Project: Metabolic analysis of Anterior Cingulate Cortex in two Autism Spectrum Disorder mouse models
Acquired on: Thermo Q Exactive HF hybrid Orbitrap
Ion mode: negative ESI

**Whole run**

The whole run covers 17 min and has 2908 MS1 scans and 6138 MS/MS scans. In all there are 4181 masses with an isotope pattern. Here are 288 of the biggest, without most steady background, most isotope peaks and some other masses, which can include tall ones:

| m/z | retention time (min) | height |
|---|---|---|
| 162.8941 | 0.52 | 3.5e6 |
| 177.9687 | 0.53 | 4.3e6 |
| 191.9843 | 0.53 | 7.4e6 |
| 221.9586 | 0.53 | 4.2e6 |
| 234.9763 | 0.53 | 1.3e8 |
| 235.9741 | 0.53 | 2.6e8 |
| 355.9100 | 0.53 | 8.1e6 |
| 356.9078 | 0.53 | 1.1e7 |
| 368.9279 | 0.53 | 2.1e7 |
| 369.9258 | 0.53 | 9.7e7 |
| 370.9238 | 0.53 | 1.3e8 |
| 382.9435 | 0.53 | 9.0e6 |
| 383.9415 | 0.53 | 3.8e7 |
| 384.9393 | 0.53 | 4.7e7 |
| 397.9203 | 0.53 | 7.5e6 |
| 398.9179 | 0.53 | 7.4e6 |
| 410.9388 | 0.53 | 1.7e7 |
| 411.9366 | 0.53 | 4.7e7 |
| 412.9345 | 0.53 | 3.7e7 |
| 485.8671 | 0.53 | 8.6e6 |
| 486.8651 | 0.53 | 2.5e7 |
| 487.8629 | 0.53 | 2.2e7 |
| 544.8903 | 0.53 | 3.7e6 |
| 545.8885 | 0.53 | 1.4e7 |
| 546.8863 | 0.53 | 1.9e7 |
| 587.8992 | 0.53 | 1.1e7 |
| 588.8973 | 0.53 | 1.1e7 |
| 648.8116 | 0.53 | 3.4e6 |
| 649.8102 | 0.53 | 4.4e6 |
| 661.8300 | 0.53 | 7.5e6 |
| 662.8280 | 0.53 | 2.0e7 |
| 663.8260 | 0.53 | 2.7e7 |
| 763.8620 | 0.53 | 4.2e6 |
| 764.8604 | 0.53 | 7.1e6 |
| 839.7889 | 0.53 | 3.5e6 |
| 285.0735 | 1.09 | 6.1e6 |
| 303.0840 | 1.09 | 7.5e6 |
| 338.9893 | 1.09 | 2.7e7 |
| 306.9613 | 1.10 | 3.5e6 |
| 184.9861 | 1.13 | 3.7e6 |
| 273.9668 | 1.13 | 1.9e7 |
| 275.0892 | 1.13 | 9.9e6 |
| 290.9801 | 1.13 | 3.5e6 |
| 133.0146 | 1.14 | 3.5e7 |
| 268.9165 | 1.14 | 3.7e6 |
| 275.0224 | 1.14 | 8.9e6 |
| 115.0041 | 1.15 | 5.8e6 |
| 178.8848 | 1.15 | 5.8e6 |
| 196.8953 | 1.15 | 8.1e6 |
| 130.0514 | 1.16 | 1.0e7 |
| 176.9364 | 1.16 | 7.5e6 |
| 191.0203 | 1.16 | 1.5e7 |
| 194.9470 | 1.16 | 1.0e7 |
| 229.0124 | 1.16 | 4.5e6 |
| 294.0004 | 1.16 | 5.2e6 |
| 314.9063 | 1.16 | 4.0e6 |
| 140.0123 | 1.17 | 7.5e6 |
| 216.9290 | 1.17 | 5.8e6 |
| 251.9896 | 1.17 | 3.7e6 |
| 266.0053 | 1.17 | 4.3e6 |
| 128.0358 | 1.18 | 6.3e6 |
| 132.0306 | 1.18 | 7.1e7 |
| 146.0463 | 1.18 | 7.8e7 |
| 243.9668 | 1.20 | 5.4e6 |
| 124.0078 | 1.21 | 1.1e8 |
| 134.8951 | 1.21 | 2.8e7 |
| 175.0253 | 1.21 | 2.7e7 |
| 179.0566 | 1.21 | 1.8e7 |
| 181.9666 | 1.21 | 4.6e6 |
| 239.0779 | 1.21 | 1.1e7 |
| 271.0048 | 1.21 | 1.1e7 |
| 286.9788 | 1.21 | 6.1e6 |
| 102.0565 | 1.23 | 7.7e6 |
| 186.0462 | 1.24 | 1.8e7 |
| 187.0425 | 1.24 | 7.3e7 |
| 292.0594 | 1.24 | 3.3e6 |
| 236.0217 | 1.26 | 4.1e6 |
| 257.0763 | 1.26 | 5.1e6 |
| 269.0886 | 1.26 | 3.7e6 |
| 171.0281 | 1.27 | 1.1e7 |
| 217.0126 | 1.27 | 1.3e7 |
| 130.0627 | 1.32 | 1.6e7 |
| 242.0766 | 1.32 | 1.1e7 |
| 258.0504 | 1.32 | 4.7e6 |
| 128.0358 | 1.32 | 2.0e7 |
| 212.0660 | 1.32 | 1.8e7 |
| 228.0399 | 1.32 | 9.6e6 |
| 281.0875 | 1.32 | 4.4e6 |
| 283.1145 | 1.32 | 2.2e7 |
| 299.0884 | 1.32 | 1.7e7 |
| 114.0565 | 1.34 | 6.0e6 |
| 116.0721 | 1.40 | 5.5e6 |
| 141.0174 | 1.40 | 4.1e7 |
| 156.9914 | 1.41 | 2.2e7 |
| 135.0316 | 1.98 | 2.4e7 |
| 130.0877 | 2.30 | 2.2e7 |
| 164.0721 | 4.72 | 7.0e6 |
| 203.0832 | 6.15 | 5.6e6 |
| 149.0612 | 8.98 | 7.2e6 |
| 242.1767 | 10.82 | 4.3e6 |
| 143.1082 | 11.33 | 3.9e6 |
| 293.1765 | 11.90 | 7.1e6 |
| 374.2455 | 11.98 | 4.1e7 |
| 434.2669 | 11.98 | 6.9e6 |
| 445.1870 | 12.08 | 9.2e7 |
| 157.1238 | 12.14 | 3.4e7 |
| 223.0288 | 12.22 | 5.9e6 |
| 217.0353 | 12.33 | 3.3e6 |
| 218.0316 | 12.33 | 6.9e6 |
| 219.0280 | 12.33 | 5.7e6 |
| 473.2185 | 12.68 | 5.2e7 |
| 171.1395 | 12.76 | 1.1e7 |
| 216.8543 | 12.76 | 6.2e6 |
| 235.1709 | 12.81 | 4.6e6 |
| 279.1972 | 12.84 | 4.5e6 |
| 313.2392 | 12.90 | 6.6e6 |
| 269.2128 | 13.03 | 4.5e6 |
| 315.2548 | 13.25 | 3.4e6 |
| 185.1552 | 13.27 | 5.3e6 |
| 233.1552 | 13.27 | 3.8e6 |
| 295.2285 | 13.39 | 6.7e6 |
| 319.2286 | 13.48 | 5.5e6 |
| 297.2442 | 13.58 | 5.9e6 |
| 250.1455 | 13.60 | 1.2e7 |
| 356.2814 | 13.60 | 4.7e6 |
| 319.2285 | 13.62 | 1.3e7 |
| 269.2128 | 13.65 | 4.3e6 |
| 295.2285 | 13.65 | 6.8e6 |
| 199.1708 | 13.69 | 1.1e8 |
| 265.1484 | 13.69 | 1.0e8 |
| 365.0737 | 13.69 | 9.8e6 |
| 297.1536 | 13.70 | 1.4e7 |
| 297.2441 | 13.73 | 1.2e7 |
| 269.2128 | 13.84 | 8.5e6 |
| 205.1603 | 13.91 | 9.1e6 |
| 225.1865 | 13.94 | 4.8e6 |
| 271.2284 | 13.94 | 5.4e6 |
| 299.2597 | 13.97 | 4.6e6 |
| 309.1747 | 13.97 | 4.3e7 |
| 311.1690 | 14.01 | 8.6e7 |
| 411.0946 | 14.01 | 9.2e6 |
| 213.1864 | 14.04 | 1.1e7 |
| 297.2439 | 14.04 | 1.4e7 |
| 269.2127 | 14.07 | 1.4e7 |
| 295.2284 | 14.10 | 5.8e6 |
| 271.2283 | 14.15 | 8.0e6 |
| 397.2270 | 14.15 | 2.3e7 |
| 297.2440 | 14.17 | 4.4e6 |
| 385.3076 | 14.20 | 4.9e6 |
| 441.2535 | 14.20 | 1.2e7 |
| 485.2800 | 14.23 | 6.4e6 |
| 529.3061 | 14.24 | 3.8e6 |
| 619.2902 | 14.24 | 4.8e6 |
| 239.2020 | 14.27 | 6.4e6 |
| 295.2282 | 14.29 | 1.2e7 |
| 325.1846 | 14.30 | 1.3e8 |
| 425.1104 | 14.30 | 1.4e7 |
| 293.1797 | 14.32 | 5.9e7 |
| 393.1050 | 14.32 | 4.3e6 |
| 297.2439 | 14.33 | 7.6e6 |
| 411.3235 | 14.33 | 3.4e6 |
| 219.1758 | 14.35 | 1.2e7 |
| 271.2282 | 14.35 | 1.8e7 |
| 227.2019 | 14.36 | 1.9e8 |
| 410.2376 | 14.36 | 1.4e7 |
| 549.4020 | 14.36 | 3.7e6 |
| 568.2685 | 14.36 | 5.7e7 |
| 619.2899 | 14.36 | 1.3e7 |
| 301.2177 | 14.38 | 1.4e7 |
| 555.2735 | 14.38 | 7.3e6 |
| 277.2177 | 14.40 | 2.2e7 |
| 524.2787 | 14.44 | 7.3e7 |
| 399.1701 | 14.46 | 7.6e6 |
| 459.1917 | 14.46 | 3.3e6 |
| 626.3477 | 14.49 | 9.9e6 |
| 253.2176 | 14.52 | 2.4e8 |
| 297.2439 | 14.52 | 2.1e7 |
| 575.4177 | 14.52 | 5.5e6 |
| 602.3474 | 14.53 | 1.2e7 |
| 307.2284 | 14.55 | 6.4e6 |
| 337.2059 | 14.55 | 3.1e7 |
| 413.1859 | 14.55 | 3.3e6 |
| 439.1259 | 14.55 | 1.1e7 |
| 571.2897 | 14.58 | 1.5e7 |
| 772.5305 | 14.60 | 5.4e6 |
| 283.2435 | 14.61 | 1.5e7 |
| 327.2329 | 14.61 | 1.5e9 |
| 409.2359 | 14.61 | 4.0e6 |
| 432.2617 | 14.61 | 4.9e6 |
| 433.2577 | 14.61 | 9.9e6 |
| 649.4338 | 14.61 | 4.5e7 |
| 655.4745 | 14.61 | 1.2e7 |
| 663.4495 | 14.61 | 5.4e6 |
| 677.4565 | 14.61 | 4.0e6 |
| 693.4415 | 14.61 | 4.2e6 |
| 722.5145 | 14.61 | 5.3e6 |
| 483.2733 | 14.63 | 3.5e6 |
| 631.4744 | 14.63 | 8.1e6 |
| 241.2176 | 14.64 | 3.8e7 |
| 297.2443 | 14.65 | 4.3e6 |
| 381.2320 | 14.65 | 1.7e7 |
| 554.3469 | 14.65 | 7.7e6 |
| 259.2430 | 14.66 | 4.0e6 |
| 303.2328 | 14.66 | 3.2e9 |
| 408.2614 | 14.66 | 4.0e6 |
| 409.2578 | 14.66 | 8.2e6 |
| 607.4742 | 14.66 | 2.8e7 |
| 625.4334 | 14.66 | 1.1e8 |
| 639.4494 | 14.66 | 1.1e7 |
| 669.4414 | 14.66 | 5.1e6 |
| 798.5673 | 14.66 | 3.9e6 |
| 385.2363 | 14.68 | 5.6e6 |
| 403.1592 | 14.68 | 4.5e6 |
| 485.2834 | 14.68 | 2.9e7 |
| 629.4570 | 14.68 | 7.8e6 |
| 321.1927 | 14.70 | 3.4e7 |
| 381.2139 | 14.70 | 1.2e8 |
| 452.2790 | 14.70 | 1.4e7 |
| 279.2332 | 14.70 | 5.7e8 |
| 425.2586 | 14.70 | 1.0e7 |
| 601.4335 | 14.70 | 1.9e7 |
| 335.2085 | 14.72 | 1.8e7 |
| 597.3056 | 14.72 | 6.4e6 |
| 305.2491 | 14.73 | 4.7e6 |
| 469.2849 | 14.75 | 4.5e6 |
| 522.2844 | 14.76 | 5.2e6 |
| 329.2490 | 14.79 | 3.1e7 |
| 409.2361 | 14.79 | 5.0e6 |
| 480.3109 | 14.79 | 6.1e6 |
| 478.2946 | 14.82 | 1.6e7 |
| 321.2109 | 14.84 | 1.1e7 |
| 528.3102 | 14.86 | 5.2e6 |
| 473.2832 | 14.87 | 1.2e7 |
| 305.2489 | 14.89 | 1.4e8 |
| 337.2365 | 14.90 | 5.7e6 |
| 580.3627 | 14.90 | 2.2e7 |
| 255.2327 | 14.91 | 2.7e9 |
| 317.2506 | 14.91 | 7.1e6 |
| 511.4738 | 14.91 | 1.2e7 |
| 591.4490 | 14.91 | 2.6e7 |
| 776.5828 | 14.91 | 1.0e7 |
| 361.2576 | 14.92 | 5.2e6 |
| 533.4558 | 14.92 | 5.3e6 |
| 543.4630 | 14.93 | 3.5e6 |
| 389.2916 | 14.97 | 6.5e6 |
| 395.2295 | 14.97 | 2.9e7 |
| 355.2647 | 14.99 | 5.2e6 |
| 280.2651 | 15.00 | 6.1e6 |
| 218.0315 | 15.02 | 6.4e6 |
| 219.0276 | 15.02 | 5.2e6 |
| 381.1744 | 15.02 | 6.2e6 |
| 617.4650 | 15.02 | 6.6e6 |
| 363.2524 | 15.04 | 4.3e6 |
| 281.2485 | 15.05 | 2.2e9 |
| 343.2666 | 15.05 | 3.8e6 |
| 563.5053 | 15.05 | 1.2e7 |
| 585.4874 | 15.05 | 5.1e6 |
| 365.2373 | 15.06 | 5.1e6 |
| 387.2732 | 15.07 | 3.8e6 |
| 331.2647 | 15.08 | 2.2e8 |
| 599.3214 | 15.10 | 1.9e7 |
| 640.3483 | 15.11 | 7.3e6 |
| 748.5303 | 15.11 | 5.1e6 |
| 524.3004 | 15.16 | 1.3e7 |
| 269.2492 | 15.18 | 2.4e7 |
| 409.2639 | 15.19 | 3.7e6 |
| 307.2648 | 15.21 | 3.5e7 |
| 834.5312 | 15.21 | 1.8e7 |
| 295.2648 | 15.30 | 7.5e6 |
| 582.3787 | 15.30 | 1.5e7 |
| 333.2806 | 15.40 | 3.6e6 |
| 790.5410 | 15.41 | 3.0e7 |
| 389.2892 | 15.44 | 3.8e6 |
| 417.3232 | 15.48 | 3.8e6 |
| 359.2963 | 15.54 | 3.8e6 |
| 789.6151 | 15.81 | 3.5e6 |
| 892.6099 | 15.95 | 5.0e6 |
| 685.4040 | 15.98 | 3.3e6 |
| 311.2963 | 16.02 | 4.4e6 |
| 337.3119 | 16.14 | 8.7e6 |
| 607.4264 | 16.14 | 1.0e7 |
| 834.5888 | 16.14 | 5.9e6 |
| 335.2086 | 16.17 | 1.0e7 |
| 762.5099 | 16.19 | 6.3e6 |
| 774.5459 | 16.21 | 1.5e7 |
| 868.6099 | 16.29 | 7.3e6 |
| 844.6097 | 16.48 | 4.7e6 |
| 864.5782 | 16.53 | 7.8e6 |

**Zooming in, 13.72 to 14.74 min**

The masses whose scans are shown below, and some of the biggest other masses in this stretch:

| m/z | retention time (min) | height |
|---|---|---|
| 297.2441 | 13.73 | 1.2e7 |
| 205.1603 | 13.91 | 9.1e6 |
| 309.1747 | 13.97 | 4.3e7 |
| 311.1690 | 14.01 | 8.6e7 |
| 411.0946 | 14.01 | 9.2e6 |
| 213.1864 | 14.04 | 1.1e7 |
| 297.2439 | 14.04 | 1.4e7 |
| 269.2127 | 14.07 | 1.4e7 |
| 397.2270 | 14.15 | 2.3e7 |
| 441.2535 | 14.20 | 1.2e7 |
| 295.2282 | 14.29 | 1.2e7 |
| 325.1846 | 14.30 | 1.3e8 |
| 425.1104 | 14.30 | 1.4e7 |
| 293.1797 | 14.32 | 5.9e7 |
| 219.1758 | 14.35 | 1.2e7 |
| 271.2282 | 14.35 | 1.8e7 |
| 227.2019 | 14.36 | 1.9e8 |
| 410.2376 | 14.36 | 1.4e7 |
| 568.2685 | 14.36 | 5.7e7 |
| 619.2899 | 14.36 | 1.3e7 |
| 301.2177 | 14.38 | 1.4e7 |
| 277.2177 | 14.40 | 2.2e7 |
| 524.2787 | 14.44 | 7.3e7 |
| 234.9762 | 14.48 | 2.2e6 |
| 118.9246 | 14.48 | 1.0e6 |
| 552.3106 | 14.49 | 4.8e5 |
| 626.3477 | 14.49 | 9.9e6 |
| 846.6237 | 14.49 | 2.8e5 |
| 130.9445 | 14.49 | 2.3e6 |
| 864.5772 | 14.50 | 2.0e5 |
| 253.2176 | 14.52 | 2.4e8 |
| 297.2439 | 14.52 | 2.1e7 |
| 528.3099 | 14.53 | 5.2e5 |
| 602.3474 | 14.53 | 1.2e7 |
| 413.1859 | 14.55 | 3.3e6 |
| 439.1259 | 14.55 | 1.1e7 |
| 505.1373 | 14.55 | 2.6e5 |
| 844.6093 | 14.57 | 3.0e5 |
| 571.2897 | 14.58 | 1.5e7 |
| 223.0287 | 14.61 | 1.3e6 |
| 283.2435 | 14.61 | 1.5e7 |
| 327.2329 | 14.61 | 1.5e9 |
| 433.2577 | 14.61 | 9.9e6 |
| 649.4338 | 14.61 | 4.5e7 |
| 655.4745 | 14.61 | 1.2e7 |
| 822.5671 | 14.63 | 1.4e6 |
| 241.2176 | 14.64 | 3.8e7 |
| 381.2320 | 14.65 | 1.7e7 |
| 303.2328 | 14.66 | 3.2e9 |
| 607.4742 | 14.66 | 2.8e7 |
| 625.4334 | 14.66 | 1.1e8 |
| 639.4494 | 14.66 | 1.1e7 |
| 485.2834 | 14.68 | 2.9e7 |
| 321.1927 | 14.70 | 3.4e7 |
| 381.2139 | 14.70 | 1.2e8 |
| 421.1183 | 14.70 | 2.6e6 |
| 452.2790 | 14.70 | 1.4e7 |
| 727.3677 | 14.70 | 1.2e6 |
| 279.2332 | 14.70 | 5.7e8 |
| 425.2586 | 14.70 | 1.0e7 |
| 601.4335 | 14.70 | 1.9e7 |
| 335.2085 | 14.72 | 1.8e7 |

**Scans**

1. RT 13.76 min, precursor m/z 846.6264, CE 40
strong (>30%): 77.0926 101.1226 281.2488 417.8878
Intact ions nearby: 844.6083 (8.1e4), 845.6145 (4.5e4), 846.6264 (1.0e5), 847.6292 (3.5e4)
Tentative composition C46H89NO10P-. This scan alone may not settle the call. Some main peaks are unassigned, so the spectrum may be mixed.

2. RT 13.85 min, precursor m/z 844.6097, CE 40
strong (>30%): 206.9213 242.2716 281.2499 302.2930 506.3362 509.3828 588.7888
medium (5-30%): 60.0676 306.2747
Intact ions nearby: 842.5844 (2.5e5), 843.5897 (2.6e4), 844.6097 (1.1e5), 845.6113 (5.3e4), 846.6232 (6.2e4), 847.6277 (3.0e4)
Composition C46H87NO10P-; not identified further. Some main peaks are unassigned, so the spectrum may be mixed.

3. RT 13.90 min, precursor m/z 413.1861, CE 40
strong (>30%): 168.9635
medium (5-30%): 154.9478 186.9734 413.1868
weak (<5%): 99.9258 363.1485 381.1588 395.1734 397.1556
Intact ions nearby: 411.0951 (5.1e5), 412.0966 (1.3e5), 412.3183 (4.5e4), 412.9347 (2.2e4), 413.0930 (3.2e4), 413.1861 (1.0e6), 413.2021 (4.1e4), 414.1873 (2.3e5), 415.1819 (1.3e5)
Candidate ion formulas, none certain: C17H33O9S- 0.47.

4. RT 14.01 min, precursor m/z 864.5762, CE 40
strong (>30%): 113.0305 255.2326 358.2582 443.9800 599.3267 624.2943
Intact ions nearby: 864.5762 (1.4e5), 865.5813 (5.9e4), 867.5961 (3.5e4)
Tentative composition C48H83NO10P-. This scan alone may not settle the call.

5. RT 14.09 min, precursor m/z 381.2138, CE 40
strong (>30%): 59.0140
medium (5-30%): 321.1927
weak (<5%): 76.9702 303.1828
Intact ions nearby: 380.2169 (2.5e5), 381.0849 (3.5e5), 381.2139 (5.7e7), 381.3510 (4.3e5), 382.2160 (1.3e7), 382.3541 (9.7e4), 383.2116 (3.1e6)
Candidate ion formulas, none certain: C17H33O9- 0.89. If C17H33O9-: assigned product ions: 321.1927 C15H29O7-, 59.0140 C2H3O2-. Losses from the precursor: C2H4O2 to 321.1927.

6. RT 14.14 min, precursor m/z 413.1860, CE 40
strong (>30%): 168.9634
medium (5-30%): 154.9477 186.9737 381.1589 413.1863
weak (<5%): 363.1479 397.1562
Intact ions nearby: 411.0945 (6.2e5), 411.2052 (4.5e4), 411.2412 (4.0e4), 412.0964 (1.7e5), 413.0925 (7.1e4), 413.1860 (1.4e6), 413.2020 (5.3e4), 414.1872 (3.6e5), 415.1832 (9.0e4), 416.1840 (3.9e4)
Candidate ion formulas, none certain: C17H33O9S- 0.45.

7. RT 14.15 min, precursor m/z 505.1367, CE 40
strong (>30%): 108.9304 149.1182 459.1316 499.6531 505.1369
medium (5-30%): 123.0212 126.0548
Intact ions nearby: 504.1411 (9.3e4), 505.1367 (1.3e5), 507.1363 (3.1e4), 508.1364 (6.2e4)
Tentative composition C24H25O12-.

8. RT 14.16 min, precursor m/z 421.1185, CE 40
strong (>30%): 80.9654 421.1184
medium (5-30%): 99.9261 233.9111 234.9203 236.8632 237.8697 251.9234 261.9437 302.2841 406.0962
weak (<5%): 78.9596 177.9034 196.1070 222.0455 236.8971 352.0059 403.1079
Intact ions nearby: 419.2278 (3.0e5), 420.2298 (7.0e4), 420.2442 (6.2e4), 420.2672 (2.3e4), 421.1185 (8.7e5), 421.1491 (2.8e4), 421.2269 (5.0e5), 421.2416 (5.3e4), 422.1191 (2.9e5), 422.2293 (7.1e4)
Candidate ion formulas, none certain: C17H25O10S- 0.19.

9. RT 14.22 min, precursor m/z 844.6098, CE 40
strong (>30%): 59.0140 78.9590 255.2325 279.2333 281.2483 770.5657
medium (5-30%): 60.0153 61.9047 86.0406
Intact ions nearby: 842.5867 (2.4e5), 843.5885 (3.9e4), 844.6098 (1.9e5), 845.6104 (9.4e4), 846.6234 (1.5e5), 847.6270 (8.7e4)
Composition C46H87NO10P-; not identified further.

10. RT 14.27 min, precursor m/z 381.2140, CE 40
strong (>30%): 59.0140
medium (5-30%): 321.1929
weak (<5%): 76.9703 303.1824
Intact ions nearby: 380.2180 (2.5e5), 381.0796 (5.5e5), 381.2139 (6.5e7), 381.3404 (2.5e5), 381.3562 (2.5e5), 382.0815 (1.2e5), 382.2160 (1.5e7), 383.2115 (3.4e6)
Candidate ion formulas, none certain: C17H33O9- 0.85. If C17H33O9-: fragments: 321.1929 C15H29O7-, 59.0140 C2H3O2-. Losses from the precursor: C2H4O2 to 321.1929.

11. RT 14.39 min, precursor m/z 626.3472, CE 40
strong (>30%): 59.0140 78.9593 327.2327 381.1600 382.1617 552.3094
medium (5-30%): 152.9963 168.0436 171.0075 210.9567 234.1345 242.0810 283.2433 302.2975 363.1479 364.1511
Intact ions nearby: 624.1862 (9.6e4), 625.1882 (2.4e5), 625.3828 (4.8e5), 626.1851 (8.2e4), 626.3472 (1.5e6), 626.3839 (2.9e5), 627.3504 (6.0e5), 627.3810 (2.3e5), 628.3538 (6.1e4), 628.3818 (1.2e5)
Tentative composition C32H53NO9P-.

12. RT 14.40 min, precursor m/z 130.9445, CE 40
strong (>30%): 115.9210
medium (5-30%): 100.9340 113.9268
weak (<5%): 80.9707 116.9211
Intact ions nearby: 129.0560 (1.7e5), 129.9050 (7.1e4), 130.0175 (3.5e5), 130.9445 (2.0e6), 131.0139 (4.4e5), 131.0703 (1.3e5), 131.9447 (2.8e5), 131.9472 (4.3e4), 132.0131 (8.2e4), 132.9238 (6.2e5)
Likely inorganic or metal-containing ion. (p = 0.80)

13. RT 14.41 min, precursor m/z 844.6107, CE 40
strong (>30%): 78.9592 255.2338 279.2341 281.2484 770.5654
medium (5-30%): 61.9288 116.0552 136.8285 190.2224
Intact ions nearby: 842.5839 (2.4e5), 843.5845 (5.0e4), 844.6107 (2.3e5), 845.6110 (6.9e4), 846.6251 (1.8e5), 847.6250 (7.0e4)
Composition C46H87NO10P-; not identified further. (p = 0.98).
Assigned peaks:
281.2484 C18H33O2-
279.2341 C18H31O2-
255.2338 C16H31O2-
78.9592 O3P-

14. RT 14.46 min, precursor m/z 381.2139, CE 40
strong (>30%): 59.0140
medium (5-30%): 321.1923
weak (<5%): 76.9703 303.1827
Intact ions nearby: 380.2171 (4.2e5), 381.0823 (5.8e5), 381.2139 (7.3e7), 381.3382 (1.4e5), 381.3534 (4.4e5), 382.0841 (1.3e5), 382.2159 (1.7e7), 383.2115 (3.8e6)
Tentative composition C17H33O9-. This scan alone may not settle the call. (p = 0.76).
Assigned peaks:
321.1923 C15H29O7- loss of C2H4O2
59.0140 C2H3O2-

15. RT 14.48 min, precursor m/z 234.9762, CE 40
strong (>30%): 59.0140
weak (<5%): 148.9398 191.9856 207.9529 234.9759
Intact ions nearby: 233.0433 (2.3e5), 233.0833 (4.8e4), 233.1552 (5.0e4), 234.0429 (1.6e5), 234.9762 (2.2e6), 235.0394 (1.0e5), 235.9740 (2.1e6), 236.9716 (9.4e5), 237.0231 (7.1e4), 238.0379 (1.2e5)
Candidate ion formulas, none certain: C6H4ClN2O6- 0.10.

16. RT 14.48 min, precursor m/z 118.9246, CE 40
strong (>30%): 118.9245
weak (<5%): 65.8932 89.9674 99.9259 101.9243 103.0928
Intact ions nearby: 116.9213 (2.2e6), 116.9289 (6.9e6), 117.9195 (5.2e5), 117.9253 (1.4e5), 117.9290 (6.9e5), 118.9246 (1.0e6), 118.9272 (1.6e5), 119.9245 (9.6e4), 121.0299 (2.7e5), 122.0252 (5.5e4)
Likely inorganic or metal-containing ion. (p = 0.65)

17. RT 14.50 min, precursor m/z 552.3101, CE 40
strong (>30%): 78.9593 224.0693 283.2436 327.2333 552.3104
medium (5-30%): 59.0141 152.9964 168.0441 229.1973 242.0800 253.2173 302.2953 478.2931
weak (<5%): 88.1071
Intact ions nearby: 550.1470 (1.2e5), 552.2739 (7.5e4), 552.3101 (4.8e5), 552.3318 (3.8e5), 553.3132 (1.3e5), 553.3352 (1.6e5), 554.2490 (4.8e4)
Comes out with scan 11, which has this ion among its fragments, so it may be a piece formed before the scan. From this scan alone: Composition C29H47NO7P-; not identified further. (p = 0.97). Class: Glycerophospholipids.
Assigned peaks:
552.3104 C29H47NO7P- precursor
327.2333 C22H31O2-
283.2436 C21H31-
253.2173 C16H29O2-
242.0800 C7H17NO6P-
229.1973 C17H25-
224.0693 C7H15NO5P-
168.0441 C4H11NO4P-
152.9964 C3H6O5P-
78.9593 O3P-
59.0141 C2H3O2-

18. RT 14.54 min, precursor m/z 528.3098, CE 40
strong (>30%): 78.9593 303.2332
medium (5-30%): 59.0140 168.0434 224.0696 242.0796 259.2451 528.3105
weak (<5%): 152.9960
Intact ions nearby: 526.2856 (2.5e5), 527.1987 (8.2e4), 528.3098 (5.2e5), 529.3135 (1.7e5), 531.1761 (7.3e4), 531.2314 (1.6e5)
Ion C27H47NO7P-, likely [M-H]- of C27H48NO7P; structure open. (p = 0.99). Class: Glycerophospholipids.
Assigned peaks:
528.3105 C27H47NO7P- precursor
303.2332 C20H31O2-
242.0796 C7H17NO6P-
224.0696 C7H15NO5P-
168.0434 C4H11NO4P-
78.9593 O3P-
59.0140 C2H3O2-

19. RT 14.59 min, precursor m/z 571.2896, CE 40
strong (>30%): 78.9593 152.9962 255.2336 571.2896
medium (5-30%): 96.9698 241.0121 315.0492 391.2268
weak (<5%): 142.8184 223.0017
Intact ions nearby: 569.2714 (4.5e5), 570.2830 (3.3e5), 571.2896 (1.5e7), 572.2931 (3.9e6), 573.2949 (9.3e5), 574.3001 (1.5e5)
Likely the lipid LPS 22:5 (C28H46NO9P, [M-H]-). What was isolated is the M+1 isotope of that ion. (p = 0.71)

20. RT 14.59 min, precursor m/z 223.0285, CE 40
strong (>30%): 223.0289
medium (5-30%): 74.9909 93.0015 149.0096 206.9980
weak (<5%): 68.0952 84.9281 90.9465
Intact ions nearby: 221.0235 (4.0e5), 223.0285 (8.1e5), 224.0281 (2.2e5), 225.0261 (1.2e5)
Candidate ion formulas, none certain: C7H11O6S- 0.88. The first would be C7H12O6S as [M-H]-. If C7H11O6S-: peaks explained: 206.9980 C6H7O6S-, 149.0096 C4H5O6-, 93.0015 C2H5O2S-, 74.9909 C2H3OS-.

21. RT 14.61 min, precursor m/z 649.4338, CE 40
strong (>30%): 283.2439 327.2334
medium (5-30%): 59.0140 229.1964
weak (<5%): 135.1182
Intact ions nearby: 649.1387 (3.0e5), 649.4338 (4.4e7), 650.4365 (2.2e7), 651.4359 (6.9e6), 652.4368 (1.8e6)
Ion C37H61O9-; neutral C37H62O9, RDBE 7; structure open.
Assigned peaks:
327.2334 C22H31O2-
283.2439 C21H31-
229.1964 C17H25-
59.0140 C2H3O2-

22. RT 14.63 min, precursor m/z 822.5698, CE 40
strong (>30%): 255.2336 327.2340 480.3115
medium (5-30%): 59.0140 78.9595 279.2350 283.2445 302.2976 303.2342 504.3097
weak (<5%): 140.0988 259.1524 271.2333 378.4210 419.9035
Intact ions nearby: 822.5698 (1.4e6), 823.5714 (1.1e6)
Tentative composition C46H81NO9P-.
Assigned peaks:
504.3097 C25H47NO7P-
480.3115 C23H47NO7P-
327.2340 C22H31O2-
303.2342 C20H31O2-
283.2445 C21H31-
255.2336 C16H31O2-
78.9595 O3P-
59.0140 C2H3O2-

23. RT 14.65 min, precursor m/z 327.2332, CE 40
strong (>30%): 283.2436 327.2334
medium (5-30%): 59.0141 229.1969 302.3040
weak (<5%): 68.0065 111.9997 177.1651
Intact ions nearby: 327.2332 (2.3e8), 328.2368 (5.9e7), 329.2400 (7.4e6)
Lipid FA 22:6 (C22H32O2, [M-H]-); chains and positions are not fixed. (p = 0.95).
Assigned peaks:
327.2334 C22H31O2- precursor
283.2436 C21H31- loss of CO2
229.1969 C17H25- loss of C5H6O2
177.1651 C13H21-
59.0141 C2H3O2-

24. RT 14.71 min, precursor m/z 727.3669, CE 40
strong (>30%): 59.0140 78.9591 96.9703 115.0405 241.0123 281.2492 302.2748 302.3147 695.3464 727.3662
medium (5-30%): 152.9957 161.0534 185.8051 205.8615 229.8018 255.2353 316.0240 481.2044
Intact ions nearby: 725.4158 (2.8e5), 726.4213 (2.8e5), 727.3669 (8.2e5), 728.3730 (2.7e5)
No confident match or formula.

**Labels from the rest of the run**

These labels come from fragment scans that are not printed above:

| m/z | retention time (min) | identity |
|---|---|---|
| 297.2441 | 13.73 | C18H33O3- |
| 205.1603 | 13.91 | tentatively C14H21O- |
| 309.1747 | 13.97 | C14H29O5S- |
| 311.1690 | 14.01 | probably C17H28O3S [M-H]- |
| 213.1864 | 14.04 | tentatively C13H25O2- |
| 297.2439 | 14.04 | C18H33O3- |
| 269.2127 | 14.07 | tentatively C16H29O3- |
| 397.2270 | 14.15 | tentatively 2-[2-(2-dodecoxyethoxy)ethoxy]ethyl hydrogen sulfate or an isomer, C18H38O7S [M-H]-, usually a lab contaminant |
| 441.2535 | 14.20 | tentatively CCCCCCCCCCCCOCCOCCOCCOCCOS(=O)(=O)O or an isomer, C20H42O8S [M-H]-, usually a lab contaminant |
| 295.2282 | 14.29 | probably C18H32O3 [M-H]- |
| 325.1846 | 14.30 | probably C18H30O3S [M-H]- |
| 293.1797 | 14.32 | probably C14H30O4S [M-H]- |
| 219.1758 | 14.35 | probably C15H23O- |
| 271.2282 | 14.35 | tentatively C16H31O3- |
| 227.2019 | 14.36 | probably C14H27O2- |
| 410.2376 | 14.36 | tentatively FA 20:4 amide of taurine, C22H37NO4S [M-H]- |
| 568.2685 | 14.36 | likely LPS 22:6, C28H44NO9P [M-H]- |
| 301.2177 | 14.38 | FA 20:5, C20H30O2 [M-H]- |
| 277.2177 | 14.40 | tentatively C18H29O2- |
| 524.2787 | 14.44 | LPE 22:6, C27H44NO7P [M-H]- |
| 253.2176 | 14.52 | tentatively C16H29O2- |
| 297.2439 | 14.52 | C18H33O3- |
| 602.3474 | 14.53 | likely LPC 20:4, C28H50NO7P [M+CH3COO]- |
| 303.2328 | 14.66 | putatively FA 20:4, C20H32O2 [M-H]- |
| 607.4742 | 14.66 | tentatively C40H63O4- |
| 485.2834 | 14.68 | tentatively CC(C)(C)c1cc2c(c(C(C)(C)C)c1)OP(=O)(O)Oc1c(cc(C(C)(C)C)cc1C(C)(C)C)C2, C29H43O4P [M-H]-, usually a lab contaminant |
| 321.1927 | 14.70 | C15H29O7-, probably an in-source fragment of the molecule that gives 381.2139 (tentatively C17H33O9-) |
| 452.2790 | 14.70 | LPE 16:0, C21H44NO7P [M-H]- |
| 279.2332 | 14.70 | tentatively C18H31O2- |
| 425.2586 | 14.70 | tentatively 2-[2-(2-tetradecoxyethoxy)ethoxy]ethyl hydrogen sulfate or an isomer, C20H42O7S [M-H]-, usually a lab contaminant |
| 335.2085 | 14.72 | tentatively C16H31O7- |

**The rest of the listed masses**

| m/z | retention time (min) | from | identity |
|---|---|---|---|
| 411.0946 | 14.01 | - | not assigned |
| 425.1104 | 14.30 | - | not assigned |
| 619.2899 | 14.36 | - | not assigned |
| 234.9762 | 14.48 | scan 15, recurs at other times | not assigned (perhaps background, or a peak's tail) |
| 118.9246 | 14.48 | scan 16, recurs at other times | probably an inorganic or metal-containing ion (perhaps background, or a peak's tail) |
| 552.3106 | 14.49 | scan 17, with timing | C29H47NO7P-, probably an in-source fragment of the molecule that gives 626.3477 (tentatively C32H53NO9P-) |
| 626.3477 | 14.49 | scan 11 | tentatively C32H53NO9P- |
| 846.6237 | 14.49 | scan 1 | tentatively C46H89NO10P- (the spectrum may be mixed) |
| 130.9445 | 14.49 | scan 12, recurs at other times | probably an inorganic or metal-containing ion (perhaps background, or a peak's tail) |
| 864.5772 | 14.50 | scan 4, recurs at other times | tentatively C48H83NO10P- (perhaps background, or a peak's tail) |
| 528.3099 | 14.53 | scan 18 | probably C27H48NO7P [M-H]- |
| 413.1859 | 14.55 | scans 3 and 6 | not assigned |
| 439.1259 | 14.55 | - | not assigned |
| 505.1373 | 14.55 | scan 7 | tentatively C24H25O12- |
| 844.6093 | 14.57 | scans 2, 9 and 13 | probably C46H87NO10P- (the spectrum may be mixed) |
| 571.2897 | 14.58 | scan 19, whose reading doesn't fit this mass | not assigned |
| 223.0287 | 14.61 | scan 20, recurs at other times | not assigned (perhaps background, or a peak's tail) |
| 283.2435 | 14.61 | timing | probably an in-source fragment of the molecule that gives 327.2329 (FA 22:6) |
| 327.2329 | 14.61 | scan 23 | FA 22:6, C22H32O2 [M-H]- |
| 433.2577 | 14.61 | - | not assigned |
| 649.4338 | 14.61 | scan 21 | C37H61O9- |
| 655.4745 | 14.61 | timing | probably [2M-H]- of the molecule that gives 327.2329 (FA 22:6) |
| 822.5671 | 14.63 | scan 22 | tentatively C46H81NO9P- |
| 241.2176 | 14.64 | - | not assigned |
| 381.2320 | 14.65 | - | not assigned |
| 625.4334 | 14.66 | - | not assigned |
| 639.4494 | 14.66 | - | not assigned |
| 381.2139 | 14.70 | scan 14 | tentatively C17H33O9- |
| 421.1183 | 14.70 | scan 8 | not assigned |
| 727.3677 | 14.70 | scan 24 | not assigned |
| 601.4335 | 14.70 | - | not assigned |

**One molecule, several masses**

- At 14.61 min, 3 masses probably come from one molecule, FA 22:6 (C22H32O2): 327.2329 [M-H]-, 655.4745 [2M-H]- and 283.2435 fragment.